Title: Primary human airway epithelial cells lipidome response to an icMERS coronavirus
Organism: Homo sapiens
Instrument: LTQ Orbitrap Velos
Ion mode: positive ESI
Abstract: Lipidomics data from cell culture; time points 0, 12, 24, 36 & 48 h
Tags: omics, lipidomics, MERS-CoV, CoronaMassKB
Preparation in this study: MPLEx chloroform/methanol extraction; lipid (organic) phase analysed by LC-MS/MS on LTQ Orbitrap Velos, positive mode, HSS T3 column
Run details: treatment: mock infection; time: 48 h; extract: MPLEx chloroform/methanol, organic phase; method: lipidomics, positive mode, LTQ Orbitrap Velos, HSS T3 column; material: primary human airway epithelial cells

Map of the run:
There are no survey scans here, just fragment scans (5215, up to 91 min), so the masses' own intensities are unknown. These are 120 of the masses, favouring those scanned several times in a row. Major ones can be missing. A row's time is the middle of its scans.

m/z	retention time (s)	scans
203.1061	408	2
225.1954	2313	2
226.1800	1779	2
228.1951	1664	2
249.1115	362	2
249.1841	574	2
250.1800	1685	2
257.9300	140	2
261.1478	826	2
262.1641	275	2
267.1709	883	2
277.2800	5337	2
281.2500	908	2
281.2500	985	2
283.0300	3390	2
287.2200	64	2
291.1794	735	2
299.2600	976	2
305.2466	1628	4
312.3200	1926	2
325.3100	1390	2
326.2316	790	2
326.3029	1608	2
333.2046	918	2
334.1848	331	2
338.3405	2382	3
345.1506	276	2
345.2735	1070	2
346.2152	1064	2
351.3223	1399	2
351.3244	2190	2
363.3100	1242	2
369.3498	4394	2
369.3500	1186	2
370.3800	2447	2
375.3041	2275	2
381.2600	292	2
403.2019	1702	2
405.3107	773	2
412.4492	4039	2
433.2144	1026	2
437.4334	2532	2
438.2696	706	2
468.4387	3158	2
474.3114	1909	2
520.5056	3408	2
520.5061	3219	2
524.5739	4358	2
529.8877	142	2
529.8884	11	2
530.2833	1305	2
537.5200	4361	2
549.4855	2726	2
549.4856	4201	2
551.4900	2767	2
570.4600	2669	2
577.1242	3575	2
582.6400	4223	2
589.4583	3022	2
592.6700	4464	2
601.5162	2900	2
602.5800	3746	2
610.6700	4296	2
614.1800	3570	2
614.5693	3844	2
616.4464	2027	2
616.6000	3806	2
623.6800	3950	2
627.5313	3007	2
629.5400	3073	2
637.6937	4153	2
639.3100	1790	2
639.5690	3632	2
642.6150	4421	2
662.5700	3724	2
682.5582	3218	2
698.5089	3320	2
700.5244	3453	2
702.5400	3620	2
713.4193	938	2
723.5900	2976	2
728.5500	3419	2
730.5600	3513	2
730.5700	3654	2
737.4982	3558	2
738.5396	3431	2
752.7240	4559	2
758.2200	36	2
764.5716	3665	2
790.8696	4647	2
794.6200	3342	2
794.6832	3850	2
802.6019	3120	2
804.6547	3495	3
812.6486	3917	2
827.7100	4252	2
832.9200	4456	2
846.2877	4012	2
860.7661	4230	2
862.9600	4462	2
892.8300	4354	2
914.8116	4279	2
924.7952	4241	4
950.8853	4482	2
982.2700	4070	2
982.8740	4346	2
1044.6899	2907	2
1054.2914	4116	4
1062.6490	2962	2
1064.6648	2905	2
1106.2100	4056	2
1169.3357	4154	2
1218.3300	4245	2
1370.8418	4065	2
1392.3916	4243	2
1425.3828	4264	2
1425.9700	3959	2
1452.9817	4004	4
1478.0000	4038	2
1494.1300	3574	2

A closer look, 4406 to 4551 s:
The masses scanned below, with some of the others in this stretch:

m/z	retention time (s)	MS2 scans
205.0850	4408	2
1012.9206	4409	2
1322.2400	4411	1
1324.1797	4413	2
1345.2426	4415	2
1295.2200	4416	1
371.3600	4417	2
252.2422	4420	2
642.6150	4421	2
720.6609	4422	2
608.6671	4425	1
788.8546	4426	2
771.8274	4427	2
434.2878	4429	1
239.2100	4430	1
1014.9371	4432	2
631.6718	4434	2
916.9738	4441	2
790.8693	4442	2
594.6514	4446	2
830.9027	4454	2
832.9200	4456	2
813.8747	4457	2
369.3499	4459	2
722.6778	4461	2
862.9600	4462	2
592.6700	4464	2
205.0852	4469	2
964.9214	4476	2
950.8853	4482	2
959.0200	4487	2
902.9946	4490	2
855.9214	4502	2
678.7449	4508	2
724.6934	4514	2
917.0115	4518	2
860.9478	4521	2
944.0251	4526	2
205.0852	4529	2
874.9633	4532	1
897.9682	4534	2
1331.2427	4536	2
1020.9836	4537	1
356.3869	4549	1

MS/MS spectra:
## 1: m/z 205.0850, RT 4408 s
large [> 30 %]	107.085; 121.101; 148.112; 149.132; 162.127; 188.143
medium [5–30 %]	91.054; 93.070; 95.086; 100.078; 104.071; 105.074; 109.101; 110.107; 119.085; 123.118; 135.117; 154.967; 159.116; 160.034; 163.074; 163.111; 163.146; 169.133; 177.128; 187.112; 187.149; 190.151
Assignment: Best ion formula, uncertain: C12H13O3+. A better scan would help confirm this.

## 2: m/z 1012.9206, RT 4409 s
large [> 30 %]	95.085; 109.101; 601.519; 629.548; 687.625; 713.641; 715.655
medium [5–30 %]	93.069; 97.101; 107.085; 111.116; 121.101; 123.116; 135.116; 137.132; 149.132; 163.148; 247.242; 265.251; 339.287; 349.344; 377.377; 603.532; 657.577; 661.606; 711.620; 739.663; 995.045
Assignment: triacylglycerol; TG 62:4; C65H118O6; [M+NH4]+. Sum composition; the individual chains are not resolved.
Peak formulas, by exact mass: 715.655: C47H87O4+ | 713.641: C47H85O4+ | 687.625: C45H83O4+ | 657.577: C43H77O4+ | 629.548: C41H73O4+ | 603.532: C39H71O4+ | 601.519: C39H69O4+ | 377.377: C26H49O+ | 349.344: C24H45O+ | 265.251: C18H33O+ | 247.242: C18H31+ | 163.148: C12H19+ | 149.132: C11H17+ | 137.132: C10H17+ | 135.116: C10H15+ | 123.116: C9H15+ | 121.101: C9H13+ | 111.116: C8H15+ | 109.101: C8H13+ | 107.085: C8H11+ | 97.101: C7H13+ | 95.085: C7H11+ | 93.069: C7H9+

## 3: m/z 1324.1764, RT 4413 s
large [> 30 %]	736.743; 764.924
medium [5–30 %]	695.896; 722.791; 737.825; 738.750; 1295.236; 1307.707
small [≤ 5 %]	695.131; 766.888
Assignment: Best ion formula, uncertain: C90H156NaO4+. This ion alone may not settle the call. Much of the strong signal is not assigned to this ion.

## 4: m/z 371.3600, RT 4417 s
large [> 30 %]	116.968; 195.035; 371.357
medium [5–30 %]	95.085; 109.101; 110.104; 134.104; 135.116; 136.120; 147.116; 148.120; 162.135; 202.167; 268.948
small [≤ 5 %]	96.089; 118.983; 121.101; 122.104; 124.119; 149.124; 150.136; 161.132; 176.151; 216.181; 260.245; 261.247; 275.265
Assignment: Low-mass fragments fit 147.116 C11H15+, 135.116 C10H15+, 121.101 C9H13+, 109.101 C8H13+, 95.085 C7H11+.

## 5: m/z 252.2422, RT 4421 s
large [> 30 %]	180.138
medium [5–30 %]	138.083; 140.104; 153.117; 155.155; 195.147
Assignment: Ion formula C15H30N3+; adduct and structure open. A better scan would help confirm this. Much of the strong signal is not assigned to this ion.

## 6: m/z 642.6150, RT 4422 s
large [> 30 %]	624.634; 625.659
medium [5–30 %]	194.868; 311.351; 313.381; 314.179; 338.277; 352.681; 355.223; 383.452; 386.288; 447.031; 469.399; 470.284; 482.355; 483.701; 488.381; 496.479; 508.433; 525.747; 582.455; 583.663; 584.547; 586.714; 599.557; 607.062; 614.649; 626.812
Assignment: Best ion formula, uncertain: C43H80NO2+.

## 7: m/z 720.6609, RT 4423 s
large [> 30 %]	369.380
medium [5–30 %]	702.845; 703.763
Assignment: Best ion formula, uncertain: C49H86NO2+. A better scan would help confirm this. Much of the strong signal is not assigned to this ion.

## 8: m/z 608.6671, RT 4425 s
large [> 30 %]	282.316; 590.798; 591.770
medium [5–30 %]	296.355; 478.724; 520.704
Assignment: Best ion formula, uncertain: C41H86NO+.

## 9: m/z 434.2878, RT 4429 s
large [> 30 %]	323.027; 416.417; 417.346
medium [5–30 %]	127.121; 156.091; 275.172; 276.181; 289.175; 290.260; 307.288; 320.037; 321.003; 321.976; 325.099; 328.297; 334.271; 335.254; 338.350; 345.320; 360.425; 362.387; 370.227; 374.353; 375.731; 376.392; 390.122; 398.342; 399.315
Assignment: Best ion formula, uncertain: C25H40NO5+. Much of the strong signal is not assigned to this ion.

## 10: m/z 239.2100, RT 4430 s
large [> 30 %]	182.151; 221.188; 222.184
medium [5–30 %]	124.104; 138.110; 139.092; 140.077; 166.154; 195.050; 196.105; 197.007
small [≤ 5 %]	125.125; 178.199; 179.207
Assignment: Best ion formula, uncertain: C14H27N2O+. A better scan would help confirm this. Much of the strong signal is not assigned to this ion.

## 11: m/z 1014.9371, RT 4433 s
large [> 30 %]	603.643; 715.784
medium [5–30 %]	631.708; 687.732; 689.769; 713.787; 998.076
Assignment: Best ion formula, uncertain: C65H124NO6+.

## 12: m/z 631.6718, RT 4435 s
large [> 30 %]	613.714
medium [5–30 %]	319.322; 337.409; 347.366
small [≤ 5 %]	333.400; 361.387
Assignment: Ion formula C44H87O+; adduct and structure open. A better scan would help confirm this. Much of the strong signal is not assigned to this ion.

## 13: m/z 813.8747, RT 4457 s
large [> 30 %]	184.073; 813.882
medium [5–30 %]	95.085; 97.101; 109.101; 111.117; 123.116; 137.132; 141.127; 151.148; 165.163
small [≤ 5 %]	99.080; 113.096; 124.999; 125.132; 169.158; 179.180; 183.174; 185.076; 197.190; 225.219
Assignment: Low-mass fragments fit 165.163 C12H21+, 151.148 C11H19+, 137.132 C10H17+, 125.132 C9H17+, 123.116 C9H15+, 111.117 C8H15+, 109.101 C8H13+, 99.080 C6H11O+, 97.101 C7H13+, 95.085 C7H11+.

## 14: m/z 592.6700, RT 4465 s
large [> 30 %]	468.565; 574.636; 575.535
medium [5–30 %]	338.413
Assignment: Likely inorganic or metal-containing ion.

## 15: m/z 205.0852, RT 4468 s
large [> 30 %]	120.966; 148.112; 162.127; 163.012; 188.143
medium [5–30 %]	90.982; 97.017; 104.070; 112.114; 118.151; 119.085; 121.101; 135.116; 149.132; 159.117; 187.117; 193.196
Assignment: Precursor loses C3H2O3 to 119.085. Low-mass fragments fit 121.101 C9H13+, 119.085 C9H11+.

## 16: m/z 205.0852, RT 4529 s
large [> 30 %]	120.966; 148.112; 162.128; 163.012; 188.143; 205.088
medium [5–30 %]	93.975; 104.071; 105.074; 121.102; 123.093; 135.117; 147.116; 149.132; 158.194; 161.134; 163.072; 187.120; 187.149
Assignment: Low-mass fragments fit 121.102 C9H13+.

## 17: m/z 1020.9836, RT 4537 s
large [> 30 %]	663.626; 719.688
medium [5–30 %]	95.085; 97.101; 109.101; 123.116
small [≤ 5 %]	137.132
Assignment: Lipid: TG 62:0 (C65H126O6, [M+NH4]+).
Peak formulas, by exact mass: 719.688: C47H91O4+ | 663.626: C43H83O4+ | 137.132: C10H17+ | 123.116: C9H15+ | 109.101: C8H13+ | 97.101: C7H13+ | 95.085: C7H11+

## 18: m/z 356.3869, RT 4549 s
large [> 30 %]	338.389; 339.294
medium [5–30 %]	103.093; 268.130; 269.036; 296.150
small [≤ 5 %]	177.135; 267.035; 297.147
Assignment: Best ion formula, uncertain: C23H50NO+. A better scan would help confirm this. Much of the strong signal is not assigned to this ion.

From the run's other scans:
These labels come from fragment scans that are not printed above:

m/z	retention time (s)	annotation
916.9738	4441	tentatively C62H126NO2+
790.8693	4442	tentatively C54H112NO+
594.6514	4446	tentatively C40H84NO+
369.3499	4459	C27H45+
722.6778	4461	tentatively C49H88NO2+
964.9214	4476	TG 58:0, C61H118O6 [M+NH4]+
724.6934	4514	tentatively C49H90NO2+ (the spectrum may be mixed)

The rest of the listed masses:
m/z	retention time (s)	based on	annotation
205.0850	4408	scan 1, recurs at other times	tentatively C12H13O3+ (perhaps background, or a peak's tail)
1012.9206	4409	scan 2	TG 62:4, C65H118O6 [M+NH4]+
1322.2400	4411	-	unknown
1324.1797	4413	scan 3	tentatively C90H156NaO4+ (the spectrum may be mixed)
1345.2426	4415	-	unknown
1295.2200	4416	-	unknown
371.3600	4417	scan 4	unknown
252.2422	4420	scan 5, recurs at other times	probably C15H30N3+ (the spectrum may be mixed) (perhaps background, or a peak's tail)
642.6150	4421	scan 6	tentatively C43H80NO2+
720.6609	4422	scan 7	tentatively C49H86NO2+ (the spectrum may be mixed)
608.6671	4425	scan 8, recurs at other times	tentatively C41H86NO+ (perhaps background, or a peak's tail)
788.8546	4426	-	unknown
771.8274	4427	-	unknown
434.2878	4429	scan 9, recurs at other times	tentatively C25H40NO5+ (the spectrum may be mixed) (perhaps background, or a peak's tail)
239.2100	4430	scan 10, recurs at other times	tentatively C14H27N2O+ (the spectrum may be mixed) (perhaps background, or a peak's tail)
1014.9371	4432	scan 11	tentatively C65H124NO6+
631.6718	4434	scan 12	probably C44H87O+ (the spectrum may be mixed)
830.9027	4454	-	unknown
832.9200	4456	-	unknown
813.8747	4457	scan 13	unknown
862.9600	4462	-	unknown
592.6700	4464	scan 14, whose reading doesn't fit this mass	unknown
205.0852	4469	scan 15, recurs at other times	unknown (perhaps background, or a peak's tail)
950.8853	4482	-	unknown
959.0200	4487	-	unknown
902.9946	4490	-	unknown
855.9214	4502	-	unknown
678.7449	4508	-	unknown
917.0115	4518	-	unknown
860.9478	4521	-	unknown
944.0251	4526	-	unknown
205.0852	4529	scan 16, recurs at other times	unknown (perhaps background, or a peak's tail)
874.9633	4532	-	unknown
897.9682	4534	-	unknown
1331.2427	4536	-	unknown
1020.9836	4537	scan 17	TG 62:0, C65H126O6 [M+NH4]+
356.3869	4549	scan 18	tentatively C23H50NO+ (the spectrum may be mixed)